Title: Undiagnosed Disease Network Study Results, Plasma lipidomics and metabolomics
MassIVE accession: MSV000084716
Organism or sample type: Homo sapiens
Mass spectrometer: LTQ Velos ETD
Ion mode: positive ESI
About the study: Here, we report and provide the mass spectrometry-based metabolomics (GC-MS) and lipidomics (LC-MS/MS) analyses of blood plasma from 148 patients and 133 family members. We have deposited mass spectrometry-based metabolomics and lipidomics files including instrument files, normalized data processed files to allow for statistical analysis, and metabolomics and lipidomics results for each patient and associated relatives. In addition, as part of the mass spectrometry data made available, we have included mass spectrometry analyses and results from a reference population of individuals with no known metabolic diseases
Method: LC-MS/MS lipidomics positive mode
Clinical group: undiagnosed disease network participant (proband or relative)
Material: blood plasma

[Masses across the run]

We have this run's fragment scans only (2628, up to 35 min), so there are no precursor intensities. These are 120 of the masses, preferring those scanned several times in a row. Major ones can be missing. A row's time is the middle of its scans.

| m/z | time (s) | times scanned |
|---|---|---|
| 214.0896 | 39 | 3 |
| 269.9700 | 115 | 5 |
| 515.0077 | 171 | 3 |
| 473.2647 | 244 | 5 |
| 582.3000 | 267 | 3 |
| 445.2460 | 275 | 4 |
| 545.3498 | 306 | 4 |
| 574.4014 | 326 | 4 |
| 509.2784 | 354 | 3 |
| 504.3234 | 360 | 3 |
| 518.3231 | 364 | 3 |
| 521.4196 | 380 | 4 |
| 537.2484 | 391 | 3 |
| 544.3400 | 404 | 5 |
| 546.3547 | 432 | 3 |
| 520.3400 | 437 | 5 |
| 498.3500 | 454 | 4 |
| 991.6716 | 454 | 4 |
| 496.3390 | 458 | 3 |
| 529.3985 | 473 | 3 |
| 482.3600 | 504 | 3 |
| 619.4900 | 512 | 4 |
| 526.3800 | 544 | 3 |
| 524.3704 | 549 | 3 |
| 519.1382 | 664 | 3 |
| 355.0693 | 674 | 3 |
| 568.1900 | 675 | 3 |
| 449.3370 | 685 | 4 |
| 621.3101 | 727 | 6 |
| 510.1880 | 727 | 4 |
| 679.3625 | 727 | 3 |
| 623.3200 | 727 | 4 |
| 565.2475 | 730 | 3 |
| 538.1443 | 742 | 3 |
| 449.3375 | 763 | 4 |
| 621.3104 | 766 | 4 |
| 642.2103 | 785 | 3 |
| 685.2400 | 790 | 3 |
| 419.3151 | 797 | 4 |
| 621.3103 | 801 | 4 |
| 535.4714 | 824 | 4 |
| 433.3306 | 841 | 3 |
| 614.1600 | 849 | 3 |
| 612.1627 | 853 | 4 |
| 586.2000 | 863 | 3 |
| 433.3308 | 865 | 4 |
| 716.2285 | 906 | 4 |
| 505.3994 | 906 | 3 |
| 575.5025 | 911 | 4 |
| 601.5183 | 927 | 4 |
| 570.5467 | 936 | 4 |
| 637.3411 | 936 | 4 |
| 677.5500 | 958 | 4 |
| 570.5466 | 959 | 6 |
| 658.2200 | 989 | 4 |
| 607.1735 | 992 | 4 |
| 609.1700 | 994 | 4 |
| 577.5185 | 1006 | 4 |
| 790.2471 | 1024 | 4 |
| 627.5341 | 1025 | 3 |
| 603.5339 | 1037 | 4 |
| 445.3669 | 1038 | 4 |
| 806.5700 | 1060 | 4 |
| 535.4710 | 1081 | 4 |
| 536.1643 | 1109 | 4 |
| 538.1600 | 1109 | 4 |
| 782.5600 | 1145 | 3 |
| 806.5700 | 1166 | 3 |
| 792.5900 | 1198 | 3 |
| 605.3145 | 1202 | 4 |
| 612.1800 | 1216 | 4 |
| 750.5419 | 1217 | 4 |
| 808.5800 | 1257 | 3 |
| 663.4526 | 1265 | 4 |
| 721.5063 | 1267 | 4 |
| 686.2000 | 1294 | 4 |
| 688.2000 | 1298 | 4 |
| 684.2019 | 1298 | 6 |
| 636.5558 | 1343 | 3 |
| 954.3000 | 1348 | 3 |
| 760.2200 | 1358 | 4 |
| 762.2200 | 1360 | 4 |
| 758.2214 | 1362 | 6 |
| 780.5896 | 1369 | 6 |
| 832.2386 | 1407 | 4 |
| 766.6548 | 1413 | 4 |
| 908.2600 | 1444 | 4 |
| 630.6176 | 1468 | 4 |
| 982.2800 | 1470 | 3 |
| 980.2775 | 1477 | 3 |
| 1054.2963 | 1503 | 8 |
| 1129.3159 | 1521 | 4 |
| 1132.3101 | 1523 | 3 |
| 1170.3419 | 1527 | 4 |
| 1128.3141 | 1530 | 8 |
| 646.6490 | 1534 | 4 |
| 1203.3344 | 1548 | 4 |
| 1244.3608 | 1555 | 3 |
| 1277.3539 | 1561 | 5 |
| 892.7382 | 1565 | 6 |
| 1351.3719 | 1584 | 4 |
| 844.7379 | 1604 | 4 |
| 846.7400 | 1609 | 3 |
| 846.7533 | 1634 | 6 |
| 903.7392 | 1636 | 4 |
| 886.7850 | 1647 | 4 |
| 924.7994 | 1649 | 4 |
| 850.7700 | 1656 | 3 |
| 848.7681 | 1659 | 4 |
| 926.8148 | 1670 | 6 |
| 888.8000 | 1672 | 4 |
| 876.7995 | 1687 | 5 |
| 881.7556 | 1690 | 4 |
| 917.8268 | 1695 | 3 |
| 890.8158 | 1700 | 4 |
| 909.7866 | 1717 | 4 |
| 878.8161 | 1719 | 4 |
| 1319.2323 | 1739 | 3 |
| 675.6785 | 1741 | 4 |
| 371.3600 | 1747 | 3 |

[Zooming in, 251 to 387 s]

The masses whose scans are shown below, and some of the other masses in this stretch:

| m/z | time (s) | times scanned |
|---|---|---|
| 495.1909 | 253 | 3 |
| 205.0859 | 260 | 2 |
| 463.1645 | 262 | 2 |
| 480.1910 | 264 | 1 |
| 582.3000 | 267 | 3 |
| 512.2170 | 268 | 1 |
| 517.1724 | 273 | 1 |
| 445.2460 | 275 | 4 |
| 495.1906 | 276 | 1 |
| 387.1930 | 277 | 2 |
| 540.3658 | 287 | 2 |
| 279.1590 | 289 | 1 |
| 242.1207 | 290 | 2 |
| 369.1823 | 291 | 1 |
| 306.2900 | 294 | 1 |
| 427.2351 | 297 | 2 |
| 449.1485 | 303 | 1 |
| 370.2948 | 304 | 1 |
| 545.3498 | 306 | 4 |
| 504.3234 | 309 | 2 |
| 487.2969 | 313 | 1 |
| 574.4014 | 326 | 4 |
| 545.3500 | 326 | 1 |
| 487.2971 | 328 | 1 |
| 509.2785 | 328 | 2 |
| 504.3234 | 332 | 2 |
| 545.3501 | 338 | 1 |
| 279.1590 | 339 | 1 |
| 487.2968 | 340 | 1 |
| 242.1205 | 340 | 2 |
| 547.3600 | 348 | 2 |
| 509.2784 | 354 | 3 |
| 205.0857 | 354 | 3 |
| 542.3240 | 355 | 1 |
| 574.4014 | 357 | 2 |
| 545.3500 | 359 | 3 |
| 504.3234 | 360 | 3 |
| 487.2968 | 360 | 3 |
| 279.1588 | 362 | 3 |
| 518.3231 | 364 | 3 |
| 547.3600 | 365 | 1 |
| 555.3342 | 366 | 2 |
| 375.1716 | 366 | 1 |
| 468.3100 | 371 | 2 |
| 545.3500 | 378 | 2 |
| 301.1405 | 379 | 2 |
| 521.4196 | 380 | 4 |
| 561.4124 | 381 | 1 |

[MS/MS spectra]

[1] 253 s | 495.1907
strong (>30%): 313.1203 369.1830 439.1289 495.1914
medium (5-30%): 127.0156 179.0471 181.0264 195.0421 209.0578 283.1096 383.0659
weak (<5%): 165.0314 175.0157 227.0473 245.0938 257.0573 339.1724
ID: Losses from the precursor: C4H8 to 439.1289. Candidate ion formulas, none certain: C21H37O9P2+, score 0.60. If right, neutral C21H36O9P2, [M+H]+. Under C21H37O9P2+: assigned ions: 439.1289 C17H29O9P2+, 383.0659 C13H21O9P2+, 369.1830 C19H30O5P+, 313.1203 C15H22O5P+, 283.1096 C14H20O4P+, 227.0473 C10H12O4P+, 209.0578 C7H14O5P+, 195.0421 C6H12O5P+, 181.0264 C5H10O5P+, 179.0471 C6H12O4P+, 127.0156 C2H8O4P+.

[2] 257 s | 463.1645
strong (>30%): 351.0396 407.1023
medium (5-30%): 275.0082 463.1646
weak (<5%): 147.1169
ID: Losses from the precursor: C4H8 to 407.1023. Candidate ion formulas, none certain: C20H33O8P2+, score 0.17.

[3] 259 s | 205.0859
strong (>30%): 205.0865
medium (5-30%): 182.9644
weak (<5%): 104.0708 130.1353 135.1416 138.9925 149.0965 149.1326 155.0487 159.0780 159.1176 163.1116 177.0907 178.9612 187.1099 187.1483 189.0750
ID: Tentative composition C12H13O3+. This scan alone may not settle the call.

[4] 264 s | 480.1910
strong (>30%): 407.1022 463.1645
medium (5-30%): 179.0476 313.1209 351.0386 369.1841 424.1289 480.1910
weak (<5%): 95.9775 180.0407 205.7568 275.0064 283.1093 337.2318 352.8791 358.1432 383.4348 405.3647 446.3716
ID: Losses from the precursor: NH3 to 463.1645, C4H8 to 424.1289.

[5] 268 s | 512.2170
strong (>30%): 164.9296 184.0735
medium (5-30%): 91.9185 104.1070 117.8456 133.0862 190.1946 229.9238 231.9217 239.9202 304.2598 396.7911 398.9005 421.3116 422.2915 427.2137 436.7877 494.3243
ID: Fragments with one fitting formula: 133.0862 C6H13O3+, 104.1070 C5H14NO+. Commonly read as 104.1070 (choline), though other structures fit.

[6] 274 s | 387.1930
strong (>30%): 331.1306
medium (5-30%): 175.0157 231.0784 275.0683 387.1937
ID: Tentative composition C22H23N6O+. Possibly formed in the source. Confidence 0.61.
Peak formulas, by exact mass: 331.1306 = C18H15N6O+ (loss of C4H8); 387.1937 = C22H23N6O+ precursor

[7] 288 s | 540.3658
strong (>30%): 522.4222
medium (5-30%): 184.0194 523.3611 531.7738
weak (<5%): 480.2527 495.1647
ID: Ion formula C26H55NO8P+; adduct and structure open. This scan alone may not settle the call. Much of the strong signal is not assigned to this ion.

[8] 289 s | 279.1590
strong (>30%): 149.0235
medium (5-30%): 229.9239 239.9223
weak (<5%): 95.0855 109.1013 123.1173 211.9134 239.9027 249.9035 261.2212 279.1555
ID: C16H23O4+; most likely C16H22O4 as [M+H]+. No structure assigned. Confidence 0.78. Class: Benzene and substituted derivatives. This scan alone may not settle the call.
Peak formulas, by exact mass: 149.0235 = C8H5O3+
Chance of each structure for C16H22O4 [M+H]+: Dibutyl phthalate, CCCCOC(=O)c1ccccc1C(=O)OCCCC, p=0.12; Diisobutyl phthalate, CC(C)COC(=O)c1ccccc1C(=O)OCC(C)C, p=0.05; MEHP, CCCCC(CC)COC(=O)c1ccccc1C(=O)O, p=0.04; Octyl hydrogen phthalate, CCCCCCCCOC(=O)c1ccccc1C(=O)O, p=0.04; other, p=0.75

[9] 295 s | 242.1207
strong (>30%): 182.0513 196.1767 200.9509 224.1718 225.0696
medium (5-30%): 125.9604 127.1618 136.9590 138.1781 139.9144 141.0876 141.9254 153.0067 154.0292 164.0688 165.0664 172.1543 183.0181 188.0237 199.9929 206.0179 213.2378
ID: Tentative composition C12H20NO2S+. This scan alone may not settle the call. Much of the strong signal is not assigned to this ion.

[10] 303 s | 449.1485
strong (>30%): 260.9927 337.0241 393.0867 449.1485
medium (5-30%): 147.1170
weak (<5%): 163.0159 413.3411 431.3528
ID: Losses from the precursor: C4H8 to 393.0867. Candidate ion formulas, none certain: C20H25N4O6S+, score 0.52; C19H31O8P2+, score 0.27; C24H27NaO5P+, score 0.13. If right, neutral C20H24N4O6S, [M+H]+. Under C20H25N4O6S+: assigned ions: 393.0867 C16H17N4O6S+, 337.0241 C12H9N4O6S+, 260.9927 C6H5N4O6S+, 147.1170 C11H15+.

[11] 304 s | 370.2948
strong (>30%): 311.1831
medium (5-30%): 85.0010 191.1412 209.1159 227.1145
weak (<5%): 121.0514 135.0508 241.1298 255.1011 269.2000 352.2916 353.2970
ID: Tentative composition C21H40NO4+. This scan alone may not settle the call. Much of the strong signal is not assigned to this ion.

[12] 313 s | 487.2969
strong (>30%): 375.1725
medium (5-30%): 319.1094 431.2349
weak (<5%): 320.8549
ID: Tentatively CC(C)(C)c1cc2c(c(C(C)(C)C)c1)OP(=O)(O)Oc1c(cc(C(C)(C)C)cc1C(C)(C)C)C2 (C29H43O4P, [M+H]+). Confidence 0.53. Class: Organic phosphoric acids and derivatives.
Peak formulas, by exact mass: 319.1094 = C17H20O4P+; 375.1725 = C21H28O4P+; 431.2349 = C25H36O4P+ (loss of C4H8)
Chance of each structure for C29H43O4P [M+H]+: CC(C)(C)c1cc2c(c(C(C)(C)C)c1)OP(=O)(O)Oc1c(cc(C(C)(C)C)cc1C(C)(C)C)C2, p=0.53; CC(C)(C)c1ccc2c(C(C)(C)C)c1Cc1c(C(C)(C)C)ccc(c1C(C)(C)C)OP(=O)(O)O2, p=0.04; COP1(=O)Oc2c(cc(C(C)(C)C)cc2C(C)(C)C)-c2cc(C(C)(C)C)cc(C(C)(C)C)c2O1, p=0.04; CC(C)(C)c1cc2c(c(C(C)(C)C)c1)Cc1c(cc(C(C)(C)C)cc1C(C)(C)C)OP(=O)(O)O2, p=0.04; other, p=0.35

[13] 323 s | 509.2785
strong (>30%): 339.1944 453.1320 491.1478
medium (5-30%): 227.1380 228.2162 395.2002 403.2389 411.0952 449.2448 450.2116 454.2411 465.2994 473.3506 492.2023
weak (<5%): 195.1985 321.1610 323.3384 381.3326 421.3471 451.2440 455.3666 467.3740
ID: Ion formula C29H43NaO4P+; adduct and structure open. This ion alone may not settle the call. Much of the strong signal is not assigned to this ion.

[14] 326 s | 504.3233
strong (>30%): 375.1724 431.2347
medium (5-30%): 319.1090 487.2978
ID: Tentative composition C29H47NO4P+. Confidence 0.59.
Peak formulas, by exact mass: 319.1090 = C17H20O4P+; 375.1724 = C21H28O4P+; 431.2347 = C25H36O4P+ (loss of C4H11N); 487.2978 = C29H44O4P+ (loss of NH3)
Chance of each structure for C29H43O4P [M+NH4]+: CC(C)(C)c1cc2c(c(C(C)(C)C)c1)OP(=O)(O)Oc1c(cc(C(C)(C)C)cc1C(C)(C)C)C2, p=0.47; other, p=0.53

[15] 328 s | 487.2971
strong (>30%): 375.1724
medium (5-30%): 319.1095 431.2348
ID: Tentatively CC(C)(C)c1cc2c(c(C(C)(C)C)c1)OP(=O)(O)Oc1c(cc(C(C)(C)C)cc1C(C)(C)C)C2 (C29H43O4P, [M+H]+). Confidence 0.53. Class: Organic phosphoric acids and derivatives.
Peak formulas, by exact mass: 319.1095 = C17H20O4P+; 375.1724 = C21H28O4P+; 431.2348 = C25H36O4P+ (loss of C4H8)
Chance of each structure for C29H43O4P [M+H]+: CC(C)(C)c1cc2c(c(C(C)(C)C)c1)OP(=O)(O)Oc1c(cc(C(C)(C)C)cc1C(C)(C)C)C2, p=0.53; CC(C)(C)c1ccc2c(C(C)(C)C)c1Cc1c(C(C)(C)C)ccc(c1C(C)(C)C)OP(=O)(O)O2, p=0.04; COP1(=O)Oc2c(cc(C(C)(C)C)cc2C(C)(C)C)-c2cc(C(C)(C)C)cc(C(C)(C)C)c2O1, p=0.04; CC(C)(C)c1cc2c(c(C(C)(C)C)c1)Cc1c(cc(C(C)(C)C)cc1C(C)(C)C)OP(=O)(O)O2, p=0.04; other, p=0.35

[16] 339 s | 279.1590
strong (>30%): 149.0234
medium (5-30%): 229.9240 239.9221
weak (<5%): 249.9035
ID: C16H23O4+; most likely C16H22O4 as [M+H]+. No structure assigned. Confidence 0.92. Class: Benzene and substituted derivatives.
Peak formulas, by exact mass: 149.0234 = C8H5O3+

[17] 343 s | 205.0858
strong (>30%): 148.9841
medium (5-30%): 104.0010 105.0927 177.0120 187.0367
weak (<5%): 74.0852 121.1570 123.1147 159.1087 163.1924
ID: Tentative composition C12H13O3+. This scan alone may not settle the call. Much of the strong signal is not assigned to this ion.

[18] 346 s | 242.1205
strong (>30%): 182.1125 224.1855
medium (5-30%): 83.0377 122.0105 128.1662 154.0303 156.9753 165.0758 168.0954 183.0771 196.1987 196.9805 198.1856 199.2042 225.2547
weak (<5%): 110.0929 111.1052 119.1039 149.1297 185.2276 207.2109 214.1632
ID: Tentative composition C12H20NO2S+. This scan alone may not settle the call. Much of the strong signal is not assigned to this ion.

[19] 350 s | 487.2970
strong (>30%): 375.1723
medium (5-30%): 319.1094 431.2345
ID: Tentatively CC(C)(C)c1cc2c(c(C(C)(C)C)c1)OP(=O)(O)Oc1c(cc(C(C)(C)C)cc1C(C)(C)C)C2 (C29H43O4P, [M+H]+). Confidence 0.54. Class: Organic phosphoric acids and derivatives.
Peak formulas, by exact mass: 319.1094 = C17H20O4P+; 375.1723 = C21H28O4P+; 431.2345 = C25H36O4P+ (loss of C4H8)
Chance of each structure for C29H43O4P [M+H]+: CC(C)(C)c1cc2c(c(C(C)(C)C)c1)OP(=O)(O)Oc1c(cc(C(C)(C)C)cc1C(C)(C)C)C2, p=0.54; CC(C)(C)c1ccc2c(C(C)(C)C)c1Cc1c(C(C)(C)C)ccc(c1C(C)(C)C)OP(=O)(O)O2, p=0.04; COP1(=O)Oc2c(cc(C(C)(C)C)cc2C(C)(C)C)-c2cc(C(C)(C)C)cc(C(C)(C)C)c2O1, p=0.04; CC(C)(C)c1cc2c(c(C(C)(C)C)c1)Cc1c(cc(C(C)(C)C)cc1C(C)(C)C)OP(=O)(O)O2, p=0.04; other, p=0.34

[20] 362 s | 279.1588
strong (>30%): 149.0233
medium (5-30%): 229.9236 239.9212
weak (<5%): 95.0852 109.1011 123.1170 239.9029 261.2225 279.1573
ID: Tentatively Dibutyl phthalate, CCCCOC(=O)c1ccccc1C(=O)OCCCC or a related isomer (C16H22O4, [M+H]+). Confidence 0.51. Class: Benzene and substituted derivatives.
Peak formulas, by exact mass: 149.0233 = C8H5O3+; 279.1573 = C16H23O4+ precursor

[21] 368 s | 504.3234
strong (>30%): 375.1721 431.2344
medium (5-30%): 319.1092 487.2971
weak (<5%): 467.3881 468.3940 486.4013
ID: This mass peaks at the same time as that of scan 19, and the two masses fit one molecule, C29H43O4P, as [M+H]+ there and [M+NH4]+ here. That would make the ion C29H47NO4P+.
Peak formulas, by exact mass: 319.1092 = C17H20O4P+; 375.1721 = C21H28O4P+; 431.2344 = C25H36O4P+ (loss of C4H11N); 487.2971 = C29H44O4P+ (loss of NH3)
Chance of each structure for C29H43O4P [M+NH4]+: CC(C)(C)c1cc2c(c(C(C)(C)C)c1)OP(=O)(O)Oc1c(cc(C(C)(C)C)cc1C(C)(C)C)C2, p=0.47; other, p=0.53

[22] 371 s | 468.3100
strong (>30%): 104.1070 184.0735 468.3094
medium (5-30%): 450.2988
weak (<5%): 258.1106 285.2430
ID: [M+H]+ of LPC 14:0, C22H46NO7P; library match, given at the level the spectrum supports. (lysophosphatidylcholine).
Peak formulas, by exact mass: 104.1070 = C5H14NO+; 184.0735 = C5H15NO4P+; 258.1106 = C8H21NO6P+; 285.2430 = C17H33O3+; 450.2988 = C22H45NO6P+ (loss of H2O); 468.3094 = C22H47NO7P+ precursor

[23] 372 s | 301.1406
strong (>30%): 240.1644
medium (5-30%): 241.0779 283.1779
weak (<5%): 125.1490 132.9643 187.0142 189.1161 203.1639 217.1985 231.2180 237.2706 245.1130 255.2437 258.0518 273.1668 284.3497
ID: Ion formula C16H22NaO4+; adduct and structure open. This ion alone may not settle the call. Much of the strong signal is not assigned to this ion.

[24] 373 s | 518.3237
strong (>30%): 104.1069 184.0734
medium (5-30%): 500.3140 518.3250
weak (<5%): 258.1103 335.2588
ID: Lipid: LPC 18:3 (C26H48NO7P, [M+H]+).
Peak formulas, by exact mass: 104.1069 = C5H14NO+; 184.0734 = C5H15NO4P+; 500.3140 = C26H47NO6P+ (loss of H2O); 518.3250 = C26H49NO7P+ precursor

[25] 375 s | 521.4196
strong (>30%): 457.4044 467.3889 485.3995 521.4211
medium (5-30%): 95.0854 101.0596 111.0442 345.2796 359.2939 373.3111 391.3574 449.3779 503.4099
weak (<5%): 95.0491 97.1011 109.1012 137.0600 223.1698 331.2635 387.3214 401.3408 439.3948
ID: Tentative composition C32H57O5+. Confidence 0.89.
Peak formulas, by exact mass: 95.0491 = C6H7O+; 95.0854 = C7H11+; 97.1011 = C7H13+; 101.0596 = C5H9O2+; 109.1012 = C8H13+; 111.0442 = C6H7O2+; 137.0600 = C8H9O2+; 223.1698 = C14H23O2+; 331.2635 = C22H35O2+; 345.2796 = C23H37O2+; 359.2939 = C24H39O2+; 373.3111 = C25H41O2+; 391.3574 = C26H47O2+; 401.3408 = C27H45O2+; 439.3948 = C31H51O+; 449.3779 = C32H49O+; 457.4044 = C31H53O2+ (loss of CH2O2 + H2O); 467.3889 = C32H51O2+ (loss of 3 H2O); 485.3995 = C32H53O3+ (loss of 2 H2O); 503.4099 = C32H55O4+ (loss of H2O); 521.4211 = C32H57O5+ precursor

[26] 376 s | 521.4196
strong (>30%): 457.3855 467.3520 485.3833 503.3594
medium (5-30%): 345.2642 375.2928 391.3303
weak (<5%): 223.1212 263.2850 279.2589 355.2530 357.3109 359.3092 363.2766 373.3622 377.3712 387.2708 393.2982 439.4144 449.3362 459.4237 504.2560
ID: Tentative composition C32H57O5+. This scan alone may not settle the call. Much of the strong signal is not assigned to this ion.

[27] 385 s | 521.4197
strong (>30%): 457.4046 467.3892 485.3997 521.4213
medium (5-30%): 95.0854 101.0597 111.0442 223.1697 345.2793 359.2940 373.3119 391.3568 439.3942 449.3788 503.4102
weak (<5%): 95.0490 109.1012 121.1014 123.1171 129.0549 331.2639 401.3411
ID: Tentative composition C32H57O5+. Confidence 0.89.
Peak formulas, by exact mass: 95.0490 = C6H7O+; 95.0854 = C7H11+; 101.0597 = C5H9O2+; 109.1012 = C8H13+; 111.0442 = C6H7O2+; 121.1014 = C9H13+; 123.1171 = C9H15+; 129.0549 = C6H9O3+; 223.1697 = C14H23O2+; 331.2639 = C22H35O2+; 345.2793 = C23H37O2+; 359.2940 = C24H39O2+; 391.3568 = C26H47O2+; 401.3411 = C27H45O2+; 439.3942 = C31H51O+; 449.3788 = C32H49O+; 457.4046 = C31H53O2+ (loss of CH2O2 + H2O); 467.3892 = C32H51O2+ (loss of 3 H2O); 485.3997 = C32H53O3+ (loss of 2 H2O); 503.4102 = C32H55O4+ (loss of H2O); 521.4213 = C32H57O5+ precursor

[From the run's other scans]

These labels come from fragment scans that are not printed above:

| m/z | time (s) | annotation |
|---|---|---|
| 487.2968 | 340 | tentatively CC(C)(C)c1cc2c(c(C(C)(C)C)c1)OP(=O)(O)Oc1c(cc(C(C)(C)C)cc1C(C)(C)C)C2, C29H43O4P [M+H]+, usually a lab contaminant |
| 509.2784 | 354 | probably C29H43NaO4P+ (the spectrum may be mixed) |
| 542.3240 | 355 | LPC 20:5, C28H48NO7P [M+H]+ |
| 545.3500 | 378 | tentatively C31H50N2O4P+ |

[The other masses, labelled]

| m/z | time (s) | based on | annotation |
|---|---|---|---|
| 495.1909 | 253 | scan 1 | unknown |
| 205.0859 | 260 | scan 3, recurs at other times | tentatively C12H13O3+ (perhaps background, or a peak's tail) |
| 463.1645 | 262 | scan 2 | unknown |
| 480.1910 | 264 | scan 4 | unknown |
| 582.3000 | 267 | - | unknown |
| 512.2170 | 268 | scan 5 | unknown |
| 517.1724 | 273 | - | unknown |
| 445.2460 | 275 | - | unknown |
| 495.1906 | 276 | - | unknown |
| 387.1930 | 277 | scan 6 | tentatively C22H23N6O+ |
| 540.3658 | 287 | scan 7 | probably C26H55NO8P+ (the spectrum may be mixed) |
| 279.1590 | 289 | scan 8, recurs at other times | probably C16H22O4 [M+H]+ (perhaps background, or a peak's tail) |
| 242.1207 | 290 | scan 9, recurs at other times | tentatively C12H20NO2S+ (the spectrum may be mixed) (perhaps background, or a peak's tail) |
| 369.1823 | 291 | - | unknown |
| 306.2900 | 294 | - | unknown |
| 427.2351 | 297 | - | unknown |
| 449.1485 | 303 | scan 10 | unknown |
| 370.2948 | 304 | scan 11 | tentatively C21H40NO4+ (the spectrum may be mixed) |
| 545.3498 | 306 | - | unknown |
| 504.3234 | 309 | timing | probably [M+NH4]+ of the molecule that gives 487.2969 (C29H43O4P), usually a lab contaminant |
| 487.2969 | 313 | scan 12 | tentatively CC(C)(C)c1cc2c(c(C(C)(C)C)c1)OP(=O)(O)Oc1c(cc(C(C)(C)C)cc1C(C)(C)C)C2, C29H43O4P [M+H]+, usually a lab contaminant |
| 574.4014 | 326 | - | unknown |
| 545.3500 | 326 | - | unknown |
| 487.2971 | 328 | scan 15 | tentatively CC(C)(C)c1cc2c(c(C(C)(C)C)c1)OP(=O)(O)Oc1c(cc(C(C)(C)C)cc1C(C)(C)C)C2, C29H43O4P [M+H]+, usually a lab contaminant |
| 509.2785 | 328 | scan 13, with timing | probably [M+Na]+ of the molecule that gives 487.2971 (C29H43O4P), usually a lab contaminant |
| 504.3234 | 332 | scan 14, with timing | probably [M+NH4]+ of the molecule that gives 487.2971 (C29H43O4P), usually a lab contaminant |
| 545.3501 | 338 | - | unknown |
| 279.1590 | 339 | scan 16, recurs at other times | probably C16H22O4 [M+H]+ (perhaps background, or a peak's tail) |
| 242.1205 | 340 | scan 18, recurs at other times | tentatively C12H20NO2S+ (the spectrum may be mixed) (perhaps background, or a peak's tail) |
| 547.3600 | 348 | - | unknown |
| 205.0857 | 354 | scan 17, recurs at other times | tentatively C12H13O3+ (the spectrum may be mixed) (perhaps background, or a peak's tail) |
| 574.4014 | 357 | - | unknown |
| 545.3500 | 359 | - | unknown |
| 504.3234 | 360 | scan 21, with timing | probably [M+NH4]+ of the molecule that gives 487.2968 (C29H43O4P), usually a lab contaminant |
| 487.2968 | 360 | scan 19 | tentatively CC(C)(C)c1cc2c(c(C(C)(C)C)c1)OP(=O)(O)Oc1c(cc(C(C)(C)C)cc1C(C)(C)C)C2, C29H43O4P [M+H]+, usually a lab contaminant |
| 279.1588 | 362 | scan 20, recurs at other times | tentatively Dibutyl phthalate or an isomer, C16H22O4 [M+H]+, usually a lab contaminant (perhaps background, or a peak's tail) |
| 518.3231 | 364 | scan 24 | LPC 18:3, C26H48NO7P [M+H]+ |
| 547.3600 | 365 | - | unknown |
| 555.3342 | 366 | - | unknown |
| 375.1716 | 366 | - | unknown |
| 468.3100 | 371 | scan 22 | putatively LPC 14:0, C22H46NO7P [M+H]+ |
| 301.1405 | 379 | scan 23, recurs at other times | probably C16H22NaO4+ (the spectrum may be mixed) (perhaps background, or a peak's tail) |
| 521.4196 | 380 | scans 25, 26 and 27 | tentatively C32H57O5+ |
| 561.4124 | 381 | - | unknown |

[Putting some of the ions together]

- At 313 s, 2 masses probably come from one molecule, tentatively CC(C)(C)c1cc2c(c(C(C)(C)C)c1)OP(=O)(O)Oc1c(cc(C(C)(C)C)cc1C(C)(C)C)C2 (C29H43O4P), usually a lab contaminant: 487.2969 [M+H]+ and 504.3234 [M+NH4]+.
- At 328 s, 3 masses probably come from one molecule, tentatively CC(C)(C)c1cc2c(c(C(C)(C)C)c1)OP(=O)(O)Oc1c(cc(C(C)(C)C)cc1C(C)(C)C)C2 (C29H43O4P), usually a lab contaminant: 487.2971 [M+H]+, 509.2785 [M+Na]+ and 504.3234 [M+NH4]+.
- At 360 s, 2 masses probably come from one molecule, tentatively CC(C)(C)c1cc2c(c(C(C)(C)C)c1)OP(=O)(O)Oc1c(cc(C(C)(C)C)cc1C(C)(C)C)C2 (C29H43O4P), usually a lab contaminant: 487.2968 [M+H]+ and 504.3234 [M+NH4]+.